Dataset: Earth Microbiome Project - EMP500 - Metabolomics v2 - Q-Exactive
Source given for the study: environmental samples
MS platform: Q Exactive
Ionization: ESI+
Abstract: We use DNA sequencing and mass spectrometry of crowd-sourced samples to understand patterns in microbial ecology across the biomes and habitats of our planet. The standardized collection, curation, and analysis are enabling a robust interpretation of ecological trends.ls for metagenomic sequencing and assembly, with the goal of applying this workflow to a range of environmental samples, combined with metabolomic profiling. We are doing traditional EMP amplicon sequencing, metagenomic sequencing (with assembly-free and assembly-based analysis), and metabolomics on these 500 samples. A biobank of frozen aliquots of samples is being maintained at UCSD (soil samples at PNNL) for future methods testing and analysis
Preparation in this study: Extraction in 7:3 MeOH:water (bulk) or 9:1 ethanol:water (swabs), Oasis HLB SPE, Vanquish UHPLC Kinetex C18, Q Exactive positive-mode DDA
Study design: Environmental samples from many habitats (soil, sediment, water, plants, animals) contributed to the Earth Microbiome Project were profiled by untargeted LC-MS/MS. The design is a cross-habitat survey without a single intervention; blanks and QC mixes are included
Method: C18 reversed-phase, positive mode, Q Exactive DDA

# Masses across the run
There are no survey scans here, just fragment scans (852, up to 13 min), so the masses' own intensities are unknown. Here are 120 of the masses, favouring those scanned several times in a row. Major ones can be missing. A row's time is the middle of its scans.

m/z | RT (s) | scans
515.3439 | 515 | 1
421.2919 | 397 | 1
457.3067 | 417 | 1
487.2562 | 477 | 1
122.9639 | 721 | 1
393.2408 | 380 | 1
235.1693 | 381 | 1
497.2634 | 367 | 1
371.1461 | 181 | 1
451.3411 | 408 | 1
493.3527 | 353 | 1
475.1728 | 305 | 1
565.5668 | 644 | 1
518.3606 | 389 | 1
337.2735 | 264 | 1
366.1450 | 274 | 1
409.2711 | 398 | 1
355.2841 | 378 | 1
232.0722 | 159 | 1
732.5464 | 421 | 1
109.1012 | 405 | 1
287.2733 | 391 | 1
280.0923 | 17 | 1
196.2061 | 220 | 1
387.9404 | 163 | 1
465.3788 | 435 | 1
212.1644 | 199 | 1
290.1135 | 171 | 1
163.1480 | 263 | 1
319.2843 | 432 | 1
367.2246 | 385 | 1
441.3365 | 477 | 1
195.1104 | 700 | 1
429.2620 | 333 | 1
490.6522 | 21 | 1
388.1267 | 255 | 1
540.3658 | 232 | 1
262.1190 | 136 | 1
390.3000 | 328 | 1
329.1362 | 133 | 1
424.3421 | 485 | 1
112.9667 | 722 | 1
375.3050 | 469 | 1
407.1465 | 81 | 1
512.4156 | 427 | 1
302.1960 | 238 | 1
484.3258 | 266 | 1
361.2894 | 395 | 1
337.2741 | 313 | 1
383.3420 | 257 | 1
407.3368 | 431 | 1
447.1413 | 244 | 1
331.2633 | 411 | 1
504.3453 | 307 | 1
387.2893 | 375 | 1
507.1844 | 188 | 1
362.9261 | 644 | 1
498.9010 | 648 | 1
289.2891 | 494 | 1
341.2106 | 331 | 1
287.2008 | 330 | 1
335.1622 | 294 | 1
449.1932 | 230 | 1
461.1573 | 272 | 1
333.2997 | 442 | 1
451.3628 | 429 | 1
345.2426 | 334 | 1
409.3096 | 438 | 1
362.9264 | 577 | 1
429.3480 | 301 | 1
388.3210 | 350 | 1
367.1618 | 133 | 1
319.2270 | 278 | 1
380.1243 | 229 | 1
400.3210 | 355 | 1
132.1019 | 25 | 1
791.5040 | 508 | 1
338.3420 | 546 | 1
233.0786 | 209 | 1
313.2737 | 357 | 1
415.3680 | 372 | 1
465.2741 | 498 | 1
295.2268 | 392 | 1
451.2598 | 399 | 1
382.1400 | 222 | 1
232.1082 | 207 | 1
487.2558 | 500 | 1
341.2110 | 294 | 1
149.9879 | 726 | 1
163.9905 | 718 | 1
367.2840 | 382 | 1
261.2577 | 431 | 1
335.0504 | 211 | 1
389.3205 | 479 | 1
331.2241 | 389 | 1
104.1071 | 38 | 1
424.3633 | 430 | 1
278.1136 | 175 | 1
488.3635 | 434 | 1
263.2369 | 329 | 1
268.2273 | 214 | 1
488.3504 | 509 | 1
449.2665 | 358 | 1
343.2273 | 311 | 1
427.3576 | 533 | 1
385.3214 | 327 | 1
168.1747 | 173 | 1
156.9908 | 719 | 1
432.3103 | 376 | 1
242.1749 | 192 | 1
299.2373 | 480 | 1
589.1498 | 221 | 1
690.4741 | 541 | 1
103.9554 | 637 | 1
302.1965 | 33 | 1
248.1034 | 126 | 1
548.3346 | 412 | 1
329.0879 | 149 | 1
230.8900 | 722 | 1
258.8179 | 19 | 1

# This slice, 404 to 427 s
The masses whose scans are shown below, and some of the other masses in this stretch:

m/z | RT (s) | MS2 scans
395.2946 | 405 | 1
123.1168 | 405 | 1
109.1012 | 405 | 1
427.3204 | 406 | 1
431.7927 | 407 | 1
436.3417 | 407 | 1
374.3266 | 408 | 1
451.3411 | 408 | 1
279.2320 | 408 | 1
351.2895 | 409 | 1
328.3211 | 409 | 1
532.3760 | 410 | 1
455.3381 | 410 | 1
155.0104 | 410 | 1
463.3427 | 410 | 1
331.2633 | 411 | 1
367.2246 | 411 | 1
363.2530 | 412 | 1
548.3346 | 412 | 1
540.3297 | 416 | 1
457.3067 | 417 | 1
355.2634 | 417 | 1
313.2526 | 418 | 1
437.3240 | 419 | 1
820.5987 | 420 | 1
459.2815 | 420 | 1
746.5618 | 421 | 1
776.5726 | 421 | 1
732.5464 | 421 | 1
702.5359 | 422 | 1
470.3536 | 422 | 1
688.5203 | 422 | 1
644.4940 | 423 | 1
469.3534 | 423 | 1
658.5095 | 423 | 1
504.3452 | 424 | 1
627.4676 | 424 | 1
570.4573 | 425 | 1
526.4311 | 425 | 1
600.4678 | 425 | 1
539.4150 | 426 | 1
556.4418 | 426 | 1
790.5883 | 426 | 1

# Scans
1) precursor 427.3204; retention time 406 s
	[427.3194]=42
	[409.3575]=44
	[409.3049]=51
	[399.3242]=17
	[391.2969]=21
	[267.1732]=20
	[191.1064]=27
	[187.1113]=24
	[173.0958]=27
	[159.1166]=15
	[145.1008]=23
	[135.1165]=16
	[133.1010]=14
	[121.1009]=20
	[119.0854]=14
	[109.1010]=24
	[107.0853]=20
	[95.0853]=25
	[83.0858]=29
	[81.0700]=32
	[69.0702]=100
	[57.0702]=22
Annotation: C28H43O3+; most likely C28H42O3 as [M+H]+. No structure assigned. Estimated probability 0.78. Likely class: Steroids and steroid derivatives.
Fragment ions:
57.0702: C4H9+
69.0702: C5H9+
81.0700: C6H9+
83.0858: C6H11+
95.0853: C7H11+
107.0853: C8H11+
109.1010: C8H13+
119.0854: C9H11+
133.1010: C10H13+
135.1165: C10H15+
145.1008: C11H13+
159.1166: C12H15+
173.0958: C12H13O+
187.1113: C13H15O+
191.1064: C12H15O2+
427.3194: C28H43O3+ precursor
Possible structures for C28H42O3 [M+H]+ (probability):
5,8-Epidioxyergosta-6,9(11),22-trien-3-ol, CC(C)C(C)C=CC(C)C1CCC2C34C=CC5(CC(O)CCC5(C)C3=CCC12C)OO4: 7%
CC(C)C(C)C=CC(C)C1CCC2C3C(=O)C4OC45CC(O)CCC5(C)C3=CCC12C: 6%
other: 87%

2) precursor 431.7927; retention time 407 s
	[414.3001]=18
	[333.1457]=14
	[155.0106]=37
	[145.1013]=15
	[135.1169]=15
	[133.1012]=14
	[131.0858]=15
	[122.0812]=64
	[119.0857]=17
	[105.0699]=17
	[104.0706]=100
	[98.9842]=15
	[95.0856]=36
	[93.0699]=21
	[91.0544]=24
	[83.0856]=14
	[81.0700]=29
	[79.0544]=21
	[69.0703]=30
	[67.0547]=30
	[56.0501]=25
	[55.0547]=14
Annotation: Small ions: 145.1013 C11H13+, 135.1169 C10H15+, 133.1012 C10H13+, 131.0858 C10H11+, 122.0812 C4H12NO3+, 119.0857 C9H11+, 105.0699 C8H9+, 104.0706 C4H10NO2+, 95.0856 C7H11+, 93.0699 C7H9+, 91.0544 C7H7+, 83.0856 C6H11+, 81.0700 C6H9+, 79.0544 C6H7+, 69.0703 C5H9+, 67.0547 C5H7+, 55.0547 C4H7+. Commonly read as 91.0544 (benzyl or tropylium), though other structures fit.

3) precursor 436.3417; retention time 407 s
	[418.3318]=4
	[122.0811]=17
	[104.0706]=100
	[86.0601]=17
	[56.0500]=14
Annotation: C26H46NO4+; most likely C26H45NO4 as [M+H]+. No structure assigned. Estimated probability 0.91.
Fragment ions:
56.0500: C3H6N+
86.0601: C4H8NO+
104.0706: C4H10NO2+
122.0811: C4H12NO3+

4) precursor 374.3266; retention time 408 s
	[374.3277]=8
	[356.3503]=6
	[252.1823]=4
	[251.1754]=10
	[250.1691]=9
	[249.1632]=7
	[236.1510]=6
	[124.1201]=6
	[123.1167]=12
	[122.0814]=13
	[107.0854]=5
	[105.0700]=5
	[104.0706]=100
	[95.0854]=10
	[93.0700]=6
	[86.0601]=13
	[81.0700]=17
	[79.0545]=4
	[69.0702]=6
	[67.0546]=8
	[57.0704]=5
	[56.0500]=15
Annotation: C21H44NO4+; most likely C21H43NO4 as [M+H]+. No structure assigned. Estimated probability 0.93.
Fragment ions:
56.0500: C3H6N+
57.0704: C4H9+
67.0546: C5H7+
69.0702: C5H9+
79.0545: C6H7+
81.0700: C6H9+
86.0601: C4H8NO+
93.0700: C7H9+
95.0854: C7H11+
104.0706: C4H10NO2+
105.0700: C8H9+
107.0854: C8H11+
122.0814: C4H12NO3+
123.1167: C9H15+
374.3277: C21H44NO4+ precursor
Possible structures for C21H43NO4 [M+H]+ (probability):
CCCCCCCCCCCCCCCCC(=O)OCC(N)(CO)CO (in silico): 7%
CCCCCCCCCCCCCCCCC(=O)NC(CO)(CO)CO: 6%
CCCCCCCCCCCCCCCCC(=O)ON(CCO)CCO (in silico): 5%
other: 82%

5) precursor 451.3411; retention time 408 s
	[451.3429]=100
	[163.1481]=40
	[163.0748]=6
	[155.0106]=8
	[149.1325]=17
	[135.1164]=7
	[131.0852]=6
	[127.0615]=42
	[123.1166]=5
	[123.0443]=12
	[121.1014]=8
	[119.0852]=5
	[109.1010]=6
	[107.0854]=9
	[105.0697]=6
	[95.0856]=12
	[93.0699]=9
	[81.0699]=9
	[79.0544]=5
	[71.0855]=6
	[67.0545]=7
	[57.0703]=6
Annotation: Small ions: 163.1481 C12H19+, 149.1325 C11H17+, 135.1164 C10H15+, 131.0852 C10H11+, 123.1166 C9H15+, 123.0443 C7H7O2+, 119.0852 C9H11+, 109.1010 C8H13+, 107.0854 C8H11+, 105.0697 C8H9+, 95.0856 C7H11+, 93.0699 C7H9+, 81.0699 C6H9+, 79.0544 C6H7+, 71.0855 C5H11+, 67.0545 C5H7+, 57.0703 C4H9+.

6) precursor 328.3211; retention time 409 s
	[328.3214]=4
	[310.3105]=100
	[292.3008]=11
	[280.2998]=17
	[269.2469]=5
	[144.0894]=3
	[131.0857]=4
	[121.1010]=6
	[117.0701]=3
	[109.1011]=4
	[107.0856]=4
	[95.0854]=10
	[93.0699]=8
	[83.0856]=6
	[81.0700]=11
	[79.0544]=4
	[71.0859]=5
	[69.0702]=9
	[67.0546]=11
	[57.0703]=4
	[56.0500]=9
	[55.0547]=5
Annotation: Level 3: related to SPB 17:1;O2, with +C3H6 (+42.0470 Da). Ion C20H42NO2+, neutral C20H41NO2. Probably C3H6 more (longer chain); the site is not known. The link is tentative.
Fragment ions:
55.0547: C4H7+
56.0500: C3H6N+
57.0703: C4H9+
67.0546: C5H7+
69.0702: C5H9+
71.0859: C5H11+
79.0544: C6H7+
81.0700: C6H9+
83.0856: C6H11+
93.0699: C7H9+
95.0854: C7H11+
107.0856: C8H11+
109.1011: C8H13+
280.2998: C19H38N+ (loss of CH4O2)
292.3008: C20H38N+ (loss of 2 H2O)
310.3105: C20H40NO+ (loss of H2O)
328.3214: C20H42NO2+ precursor

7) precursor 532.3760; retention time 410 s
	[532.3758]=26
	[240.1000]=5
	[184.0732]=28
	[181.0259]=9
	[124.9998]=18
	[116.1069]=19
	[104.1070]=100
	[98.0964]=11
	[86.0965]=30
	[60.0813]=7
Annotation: Tentatively the lipid LPC O-20:3 (C28H54NO6P, [M+H]+). Estimated probability 0.78.
Fragment ions:
60.0813: C3H10N+
86.0965: C5H12N+
98.0964: C6H12N+
104.1070: C5H14NO+
116.1069: C6H14NO+
124.9998: C2H6O4P+
181.0259: C5H10O5P+
184.0732: C5H15NO4P+
240.1000: C8H19NO5P+
532.3758: C28H55NO6P+ precursor

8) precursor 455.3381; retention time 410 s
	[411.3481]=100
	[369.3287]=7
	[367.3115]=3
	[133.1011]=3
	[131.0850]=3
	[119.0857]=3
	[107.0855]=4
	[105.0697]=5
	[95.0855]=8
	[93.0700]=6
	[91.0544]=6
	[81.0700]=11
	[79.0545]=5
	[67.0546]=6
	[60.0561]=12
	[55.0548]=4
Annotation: Tentative composition C27H43N4O2+. Estimated probability 0.59.
Fragment ions:
67.0546: C5H7+
79.0545: C6H7+
81.0700: C6H9+
91.0544: C7H7+
93.0700: C7H9+
95.0855: C7H11+
105.0697: C8H9+
107.0855: C8H11+
411.3481: C26H43N4+ (loss of CO2)

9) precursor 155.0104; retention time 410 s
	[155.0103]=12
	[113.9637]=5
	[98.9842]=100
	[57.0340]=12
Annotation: Composition C3H8O5P+; not identified further. Estimated probability 1.00.
Fragment ions:
57.0340: C3H5O+ (loss of H3PO4)
98.9842: H4O4P+ (loss of C3H4O)
155.0103: C3H8O5P+ precursor

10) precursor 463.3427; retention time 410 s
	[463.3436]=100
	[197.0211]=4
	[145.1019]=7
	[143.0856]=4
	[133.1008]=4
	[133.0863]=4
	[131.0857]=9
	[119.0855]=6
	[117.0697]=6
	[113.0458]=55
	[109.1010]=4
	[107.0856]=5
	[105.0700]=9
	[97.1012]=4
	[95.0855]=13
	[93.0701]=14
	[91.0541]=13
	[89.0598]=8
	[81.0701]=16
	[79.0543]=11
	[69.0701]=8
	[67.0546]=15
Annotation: Small ions: 143.0856 C11H11+, 133.1008 C10H13+, 133.0863 C6H13O3+, 131.0857 C10H11+, 119.0855 C9H11+, 117.0697 C9H9+, 109.1010 C8H13+, 107.0856 C8H11+, 105.0700 C8H9+, 97.1012 C7H13+, 95.0855 C7H11+, 93.0701 C7H9+, 91.0541 C7H7+, 89.0598 C4H9O2+, 81.0701 C6H9+, 79.0543 C6H7+, 69.0701 C5H9+, 67.0546 C5H7+. Commonly read as 91.0541 (benzyl or tropylium), though other structures fit.

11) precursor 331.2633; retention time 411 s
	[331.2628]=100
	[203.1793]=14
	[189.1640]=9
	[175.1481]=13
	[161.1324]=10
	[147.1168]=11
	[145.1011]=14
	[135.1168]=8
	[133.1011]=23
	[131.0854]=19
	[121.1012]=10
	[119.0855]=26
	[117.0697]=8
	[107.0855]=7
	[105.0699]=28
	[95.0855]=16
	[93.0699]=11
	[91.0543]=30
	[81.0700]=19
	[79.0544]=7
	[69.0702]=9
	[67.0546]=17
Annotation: C22H35O2+; most likely C22H34O2 as [M+H]+. No structure assigned. Estimated probability 0.81. Likely class: Fatty Acyls.
Fragment ions:
67.0546: C5H7+
69.0702: C5H9+
79.0544: C6H7+
81.0700: C6H9+
91.0543: C7H7+
93.0699: C7H9+
95.0855: C7H11+
105.0699: C8H9+
107.0855: C8H11+
117.0697: C9H9+
119.0855: C9H11+
131.0854: C10H11+
133.1011: C10H13+ (loss of C12H22O2)
135.1168: C10H15+ (loss of C12H20O2)
145.1011: C11H13+ (loss of C11H22O2)
147.1168: C11H15+ (loss of C11H20O2)
161.1324: C12H17+ (loss of C10H18O2)
175.1481: C13H19+ (loss of C9H16O2)
189.1640: C14H21+ (loss of C8H14O2)
203.1793: C15H23+ (loss of C7H12O2)
331.2628: C22H35O2+ precursor

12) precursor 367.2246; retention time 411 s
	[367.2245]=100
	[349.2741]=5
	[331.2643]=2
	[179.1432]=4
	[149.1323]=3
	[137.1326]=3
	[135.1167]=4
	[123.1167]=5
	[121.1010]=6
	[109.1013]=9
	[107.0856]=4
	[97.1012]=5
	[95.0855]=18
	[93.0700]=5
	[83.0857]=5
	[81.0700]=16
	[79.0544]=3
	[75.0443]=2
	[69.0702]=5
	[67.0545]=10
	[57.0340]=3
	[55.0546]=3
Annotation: Tentative composition C22H32NaO3+. This ion alone may not settle the call. Estimated probability 0.80.
Fragment ions:
55.0546: C4H7+
57.0340: C3H5O+
67.0545: C5H7+
69.0702: C5H9+
75.0443: C3H7O2+
79.0544: C6H7+
81.0700: C6H9+
83.0857: C6H11+
93.0700: C7H9+
95.0855: C7H11+
97.1012: C7H13+
107.0856: C8H11+
109.1013: C8H13+
123.1167: C9H15+
135.1167: C10H15+
137.1326: C10H17+
149.1323: C11H17+
179.1432: C12H19O+ (loss of C10H13NaO2)
367.2245: C22H32NaO3+ precursor

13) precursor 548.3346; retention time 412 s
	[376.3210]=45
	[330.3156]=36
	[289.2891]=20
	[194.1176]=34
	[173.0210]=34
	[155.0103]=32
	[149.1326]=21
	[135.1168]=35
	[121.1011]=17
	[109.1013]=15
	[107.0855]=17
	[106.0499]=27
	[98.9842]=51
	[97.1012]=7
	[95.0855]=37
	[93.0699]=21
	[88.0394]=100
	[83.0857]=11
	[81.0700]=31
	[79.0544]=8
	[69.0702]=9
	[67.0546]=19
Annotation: Tentative formulas, best first: C27H51NO8P+ 0.70. If right, neutral C27H50NO8P, [M+H]+. If C27H51NO8P+: peaks explained: 376.3210 C24H42NO2+, 330.3156 C23H40N+, 289.2891 C21H37+, 194.1176 C11H16NO2+, 173.0210 C3H10O6P+, 155.0103 C3H8O5P+, 149.1326 C11H17+, 135.1168 C10H15+, 109.1013 C8H13+, 107.0855 C8H11+, 106.0499 C3H8NO3+, 98.9842 H4O4P+, 97.1012 C7H13+, 95.0855 C7H11+, 93.0699 C7H9+, 88.0394 C3H6NO2+, 83.0857 C6H11+, 81.0700 C6H9+, 79.0544 C6H7+, 69.0702 C5H9+, 67.0546 C5H7+.

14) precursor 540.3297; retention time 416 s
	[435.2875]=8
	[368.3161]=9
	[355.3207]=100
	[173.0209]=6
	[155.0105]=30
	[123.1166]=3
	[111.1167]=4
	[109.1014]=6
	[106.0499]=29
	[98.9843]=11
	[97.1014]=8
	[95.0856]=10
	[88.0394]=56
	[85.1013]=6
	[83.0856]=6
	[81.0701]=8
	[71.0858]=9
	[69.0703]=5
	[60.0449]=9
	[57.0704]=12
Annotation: Tentatively the lipid LPS 19:0 (C25H50NO9P, [M+H]+). Estimated probability 0.66.
Fragment ions:
57.0704: C4H9+
60.0449: C2H6NO+
69.0703: C5H9+
71.0858: C5H11+
81.0701: C6H9+
83.0856: C6H11+
85.1013: C6H13+
88.0394: C3H6NO2+
95.0856: C7H11+
97.1014: C7H13+
98.9843: H4O4P+
106.0499: C3H8NO3+
109.1014: C8H13+
111.1167: C8H15+
155.0105: C3H8O5P+
173.0209: C3H10O6P+
355.3207: C22H43O3+ (loss of C3H8NO6P)
368.3161: C22H42NO3+ (loss of C3H9O6P)
435.2875: C22H44O6P+ (loss of C3H7NO3)

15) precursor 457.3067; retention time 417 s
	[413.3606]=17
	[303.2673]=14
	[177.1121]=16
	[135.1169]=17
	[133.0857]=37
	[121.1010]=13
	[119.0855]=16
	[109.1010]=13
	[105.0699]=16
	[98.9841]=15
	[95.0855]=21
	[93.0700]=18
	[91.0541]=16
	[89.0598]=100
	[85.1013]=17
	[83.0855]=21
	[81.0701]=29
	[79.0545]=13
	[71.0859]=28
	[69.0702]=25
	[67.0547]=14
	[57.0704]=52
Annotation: Small ions: 135.1169 C10H15+, 133.0857 C6H13O3+, 119.0855 C9H11+, 109.1010 C8H13+, 105.0699 C8H9+, 95.0855 C7H11+, 93.0700 C7H9+, 91.0541 C7H7+, 89.0598 C4H9O2+, 85.1013 C6H13+, 83.0855 C6H11+, 81.0701 C6H9+, 79.0545 C6H7+, 71.0859 C5H11+, 69.0702 C5H9+, 67.0547 C5H7+, 57.0704 C4H9+. Commonly read as 133.0857 (polyethylene glycol unit), 91.0541 (benzyl or tropylium), 89.0598 (polyethylene glycol unit), though other structures fit.

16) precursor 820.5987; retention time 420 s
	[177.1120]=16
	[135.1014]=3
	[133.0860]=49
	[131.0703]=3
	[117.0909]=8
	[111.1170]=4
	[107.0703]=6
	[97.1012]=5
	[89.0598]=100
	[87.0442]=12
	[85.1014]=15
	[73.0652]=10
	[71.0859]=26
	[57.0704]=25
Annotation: C40H86NO15+; most likely C40H82O15 as [M+NH4]+. No structure assigned. Estimated probability 0.87.
Fragment ions:
57.0704: C4H9+
71.0859: C5H11+
73.0652: C4H9O+
85.1014: C6H13+
87.0442: C4H7O2+
89.0598: C4H9O2+
97.1012: C7H13+
107.0703: C4H11O3+
111.1170: C8H15+
117.0909: C6H13O2+
133.0860: C6H13O3+
177.1120: C8H17O4+

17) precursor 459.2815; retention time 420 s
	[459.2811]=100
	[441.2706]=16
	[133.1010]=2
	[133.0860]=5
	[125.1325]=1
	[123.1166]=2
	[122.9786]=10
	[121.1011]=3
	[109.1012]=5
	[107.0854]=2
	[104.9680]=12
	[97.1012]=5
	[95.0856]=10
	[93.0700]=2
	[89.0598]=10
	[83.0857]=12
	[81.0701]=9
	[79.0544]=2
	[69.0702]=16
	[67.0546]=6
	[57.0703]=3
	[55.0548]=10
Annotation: Losses from the precursor: H2O to 441.2706. Small ions: 133.1010 C10H13+, 133.0860 C6H13O3+, 125.1325 C9H17+, 123.1166 C9H15+, 109.1012 C8H13+, 107.0854 C8H11+, 97.1012 C7H13+, 95.0856 C7H11+, 93.0700 C7H9+, 89.0598 C4H9O2+, 83.0857 C6H11+, 81.0701 C6H9+, 79.0544 C6H7+, 69.0702 C5H9+, 67.0546 C5H7+, 57.0703 C4H9+, 55.0548 C4H7+. Commonly read as 133.0860 (polyethylene glycol unit), 89.0598 (polyethylene glycol unit), though other structures fit.

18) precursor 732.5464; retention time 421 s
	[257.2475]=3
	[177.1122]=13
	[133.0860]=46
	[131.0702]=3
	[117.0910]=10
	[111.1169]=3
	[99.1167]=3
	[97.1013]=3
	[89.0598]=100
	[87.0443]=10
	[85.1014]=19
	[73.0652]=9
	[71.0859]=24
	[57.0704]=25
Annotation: [M+NH4]+ of C36H74O13; a weak lead is CCCCCCCCCCCCOCCOCCOCCOCCOCCOCCOCCOCCOCCOCCOCCOCCO or something close to it. Estimated probability 0.53. Likely class: Organooxygen compounds.
Fragment ions:
57.0704: C4H9+
71.0859: C5H11+
73.0652: C4H9O+
85.1014: C6H13+
87.0443: C4H7O2+
89.0598: C4H9O2+
117.0910: C6H13O2+
133.0860: C6H13O3+
177.1122: C8H17O4+

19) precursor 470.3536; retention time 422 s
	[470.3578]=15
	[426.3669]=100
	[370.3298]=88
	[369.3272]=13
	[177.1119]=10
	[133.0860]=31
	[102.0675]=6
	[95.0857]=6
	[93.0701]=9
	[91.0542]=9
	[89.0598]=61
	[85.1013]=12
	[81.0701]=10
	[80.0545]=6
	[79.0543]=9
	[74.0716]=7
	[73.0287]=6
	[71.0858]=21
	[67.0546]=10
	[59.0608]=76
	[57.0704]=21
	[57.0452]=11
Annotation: Small ions: 133.0860 C6H13O3+, 95.0857 C7H11+, 93.0701 C7H9+, 91.0542 C7H7+, 89.0598 C4H9O2+, 85.1013 C6H13+, 81.0701 C6H9+, 79.0543 C6H7+, 74.0716 C2H8N3+, 73.0287 C3H5O2+, 71.0858 C5H11+, 67.0546 C5H7+, 59.0608 C2H7N2+, 57.0704 C4H9+, 57.0452 C2H5N2+. Commonly read as 133.0860 (polyethylene glycol unit), 89.0598 (polyethylene glycol unit), though other structures fit.

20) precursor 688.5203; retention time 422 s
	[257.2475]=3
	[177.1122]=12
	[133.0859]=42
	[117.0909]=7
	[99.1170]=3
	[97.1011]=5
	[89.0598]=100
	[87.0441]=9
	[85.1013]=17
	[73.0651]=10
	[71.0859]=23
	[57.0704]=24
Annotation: [M+NH4]+ of C34H70O12; a weak lead is CCCCCCCCCCCCOCCOCCOCCOCCOCCOCCOCCOCCOCCOCCOCCO or something close to it. Estimated probability 0.57. Likely class: Organooxygen compounds.
Fragment ions:
57.0704: C4H9+
71.0859: C5H11+
73.0651: C4H9O+
85.1013: C6H13+
87.0441: C4H7O2+
89.0598: C4H9O2+
97.1011: C7H13+
117.0909: C6H13O2+
133.0859: C6H13O3+
177.1122: C8H17O4+

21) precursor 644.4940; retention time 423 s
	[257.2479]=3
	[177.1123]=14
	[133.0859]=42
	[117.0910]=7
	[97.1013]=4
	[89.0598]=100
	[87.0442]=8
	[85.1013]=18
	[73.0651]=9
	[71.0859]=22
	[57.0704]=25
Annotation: [M+NH4]+ of C32H66O11; a weak lead is CCCCCCCCCCCCOCCOCCOCCOCCOCCOCCOCCOCCOCCOCCO or something close to it. Estimated probability 0.54. Likely class: Organooxygen compounds.
Fragment ions:
57.0704: C4H9+
71.0859: C5H11+
73.0651: C4H9O+
85.1013: C6H13+
87.0442: C4H7O2+
89.0598: C4H9O2+
117.0910: C6H13O2+
133.0859: C6H13O3+
177.1123: C8H17O4+

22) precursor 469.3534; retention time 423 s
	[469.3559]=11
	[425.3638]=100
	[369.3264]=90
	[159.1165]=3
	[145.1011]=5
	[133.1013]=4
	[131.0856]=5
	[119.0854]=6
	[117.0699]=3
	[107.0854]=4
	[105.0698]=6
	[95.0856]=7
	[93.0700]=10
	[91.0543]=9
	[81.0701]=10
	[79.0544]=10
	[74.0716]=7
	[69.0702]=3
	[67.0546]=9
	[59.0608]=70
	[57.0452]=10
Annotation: Losses from the precursor: CO2 to 425.3638. Small ions: 145.1011 C11H13+, 119.0854 C9H11+, 105.0698 C8H9+, 95.0856 C7H11+, 93.0700 C7H9+, 91.0543 C7H7+, 81.0701 C6H9+, 79.0544 C6H7+, 74.0716 C2H8N3+, 67.0546 C5H7+, 59.0608 C2H7N2+, 57.0452 C2H5N2+. Tentative formulas, best first: C28H45N4O2+ 0.39.

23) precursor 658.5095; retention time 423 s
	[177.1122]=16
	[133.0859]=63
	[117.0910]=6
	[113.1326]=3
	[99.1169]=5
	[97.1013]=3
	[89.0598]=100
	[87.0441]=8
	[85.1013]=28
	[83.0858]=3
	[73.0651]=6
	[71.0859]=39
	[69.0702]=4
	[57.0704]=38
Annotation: [M+NH4]+ of C33H68O11; a weak lead is C13-Alcohol-10-ethoxylate, CCCCCCCCCCCCCOCCOCCOCCOCCOCCOCCOCCOCCOCCOCCO or something close to it. Estimated probability 0.53. Likely class: Organooxygen compounds.
Fragment ions:
57.0704: C4H9+
69.0702: C5H9+
71.0859: C5H11+
73.0651: C4H9O+
85.1013: C6H13+
87.0441: C4H7O2+
89.0598: C4H9O2+
99.1169: C7H15+
117.0910: C6H13O2+
133.0859: C6H13O3+
177.1122: C8H17O4+
Possible structures for C33H68O11 [M+NH4]+ (probability):
C13-Alcohol-10-ethoxylate, CCCCCCCCCCCCCOCCOCCOCCOCCOCCOCCOCCOCCOCCOCCO: 38%
CC(C)CCCCCCCCCCOCCOCCOCCOCCOCCOCCOCCOCCOCCOCCO: 4%
other: 58%

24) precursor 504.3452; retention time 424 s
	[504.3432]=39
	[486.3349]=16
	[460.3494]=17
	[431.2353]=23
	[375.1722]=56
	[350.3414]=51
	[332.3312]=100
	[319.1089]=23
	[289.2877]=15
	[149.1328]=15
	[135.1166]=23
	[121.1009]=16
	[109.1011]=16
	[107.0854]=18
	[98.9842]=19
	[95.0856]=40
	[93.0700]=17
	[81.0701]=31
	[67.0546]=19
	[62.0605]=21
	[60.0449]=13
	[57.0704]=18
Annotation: Losses from the precursor: H2O to 486.3349. Small ions: 149.1328 C11H17+, 135.1166 C10H15+, 109.1011 C8H13+, 107.0854 C8H11+, 95.0856 C7H11+, 93.0700 C7H9+, 81.0701 C6H9+, 67.0546 C5H7+, 62.0605 C2H8NO+, 60.0449 C2H6NO+, 57.0704 C4H9+.

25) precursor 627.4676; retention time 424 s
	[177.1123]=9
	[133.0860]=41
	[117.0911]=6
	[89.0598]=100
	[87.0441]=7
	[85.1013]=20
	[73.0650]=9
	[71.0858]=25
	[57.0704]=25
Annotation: Appears at about the same time as scan 21, and the two masses fit one molecule, C32H66O11, as [M+NH4]+ there and [M+H]+ here. [M+H]+ of C32H66O11; a weak lead is CCCCCCCCCCCCOCCOCCOCCOCCOCCOCCOCCOCCOCCOCCO or something close to it. Estimated probability 0.54. Likely class: Organooxygen compounds.
Fragment ions:
57.0704: C4H9+
71.0858: C5H11+
73.0650: C4H9O+
85.1013: C6H13+
87.0441: C4H7O2+
89.0598: C4H9O2+
117.0911: C6H13O2+
133.0860: C6H13O3+
177.1123: C8H17O4+

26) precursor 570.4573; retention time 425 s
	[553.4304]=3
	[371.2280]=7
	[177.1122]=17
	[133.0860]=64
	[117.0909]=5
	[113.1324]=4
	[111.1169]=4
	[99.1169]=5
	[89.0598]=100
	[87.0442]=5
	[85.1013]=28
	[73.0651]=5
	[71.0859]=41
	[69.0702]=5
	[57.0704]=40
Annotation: [M+NH4]+ of C29H60O9; a weak lead is CCCCCCCCCCCCCOCCOCCOCCOCCOCCOCCOCCOCCO or something close to it. Estimated probability 0.52. Likely class: Organooxygen compounds.
Fragment ions:
57.0704: C4H9+
69.0702: C5H9+
71.0859: C5H11+
73.0651: C4H9O+
85.1013: C6H13+
87.0442: C4H7O2+
89.0598: C4H9O2+
99.1169: C7H15+
111.1169: C8H15+
117.0909: C6H13O2+
133.0860: C6H13O3+
177.1122: C8H17O4+
371.2280: C16H35O9+ (loss of C13H29N)
Possible structures for C29H60O9 [M+NH4]+ (probability):
CCCCCCCCCCCCCOCCOCCOCCOCCOCCOCCOCCOCCO: 41%
CC(C)CCCCCCCCCCOCCOCCOCCOCCOCCOCCOCCOCCO: 10%
other: 49%

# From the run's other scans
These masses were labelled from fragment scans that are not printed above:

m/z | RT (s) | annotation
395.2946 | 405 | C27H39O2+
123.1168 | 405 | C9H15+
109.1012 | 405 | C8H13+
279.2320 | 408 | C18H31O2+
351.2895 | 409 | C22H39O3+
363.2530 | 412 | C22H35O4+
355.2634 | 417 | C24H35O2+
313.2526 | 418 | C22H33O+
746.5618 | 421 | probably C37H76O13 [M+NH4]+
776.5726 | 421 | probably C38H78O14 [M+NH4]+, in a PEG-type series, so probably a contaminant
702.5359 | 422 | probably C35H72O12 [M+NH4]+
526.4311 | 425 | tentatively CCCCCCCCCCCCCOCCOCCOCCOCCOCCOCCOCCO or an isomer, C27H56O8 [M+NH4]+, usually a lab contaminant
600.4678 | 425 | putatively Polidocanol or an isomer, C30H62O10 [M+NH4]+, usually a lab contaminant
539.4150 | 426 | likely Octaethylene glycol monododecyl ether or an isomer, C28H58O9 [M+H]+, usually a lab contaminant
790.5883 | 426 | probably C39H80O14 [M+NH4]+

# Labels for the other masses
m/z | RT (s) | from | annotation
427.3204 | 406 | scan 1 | probably C28H42O3 [M+H]+
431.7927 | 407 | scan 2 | unknown
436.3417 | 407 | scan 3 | probably C26H45NO4 [M+H]+
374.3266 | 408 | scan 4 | probably C21H43NO4 [M+H]+
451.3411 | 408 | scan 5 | unknown
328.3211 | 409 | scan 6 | C20H42NO2+
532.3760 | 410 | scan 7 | tentatively LPC O-20:3, C28H54NO6P [M+H]+
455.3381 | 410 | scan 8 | tentatively C27H43N4O2+
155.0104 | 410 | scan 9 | C3H8O5P+
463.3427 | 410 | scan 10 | unknown
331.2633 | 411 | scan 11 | probably C22H34O2 [M+H]+
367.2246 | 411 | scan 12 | tentatively C22H32NaO3+
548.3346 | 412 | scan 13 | unknown
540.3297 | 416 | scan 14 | tentatively LPS 19:0, C25H50NO9P [M+H]+
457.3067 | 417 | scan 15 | unknown
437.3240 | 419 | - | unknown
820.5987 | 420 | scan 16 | probably C40H82O15 [M+NH4]+, in a PEG-type series, so probably a contaminant
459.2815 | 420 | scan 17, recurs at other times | unknown (perhaps background, or a peak's tail)
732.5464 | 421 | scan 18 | tentatively CCCCCCCCCCCCOCCOCCOCCOCCOCCOCCOCCOCCOCCOCCOCCOCCO or an isomer, C36H74O13 [M+NH4]+, usually a lab contaminant
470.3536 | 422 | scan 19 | unknown
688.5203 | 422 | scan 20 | tentatively CCCCCCCCCCCCOCCOCCOCCOCCOCCOCCOCCOCCOCCOCCOCCO or an isomer, C34H70O12 [M+NH4]+, usually a lab contaminant
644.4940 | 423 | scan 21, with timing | probably [M+NH4]+ of the molecule that gives 627.4676 (tentatively CCCCCCCCCCCCOCCOCCOCCOCCOCCOCCOCCOCCOCCOCCO or an isomer), usually a lab contaminant
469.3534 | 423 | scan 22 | unknown
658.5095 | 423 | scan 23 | tentatively C13-Alcohol-10-ethoxylate or an isomer, C33H68O11 [M+NH4]+, usually a lab contaminant
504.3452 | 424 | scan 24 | unknown
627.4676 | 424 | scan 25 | tentatively CCCCCCCCCCCCOCCOCCOCCOCCOCCOCCOCCOCCOCCOCCO or an isomer, C32H66O11 [M+H]+, usually a lab contaminant
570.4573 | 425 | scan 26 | tentatively CCCCCCCCCCCCCOCCOCCOCCOCCOCCOCCOCCOCCO or an isomer, C29H60O9 [M+NH4]+, usually a lab contaminant
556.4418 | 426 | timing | probably [M+NH4]+ of the molecule that gives 539.4150 (likely Octaethylene glycol monododecyl ether or an isomer), usually a lab contaminant

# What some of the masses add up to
- At 424 s, 2 masses probably come from one molecule, tentatively CCCCCCCCCCCCOCCOCCOCCOCCOCCOCCOCCOCCOCCOCCO or an isomer (C32H66O11), usually a lab contaminant: 627.4676 [M+H]+ and 644.4940 [M+NH4]+.
- At 426 s, 2 masses probably come from one molecule, likely Octaethylene glycol monododecyl ether or an isomer (C28H58O9), usually a lab contaminant: 539.4150 [M+H]+ and 556.4418 [M+NH4]+.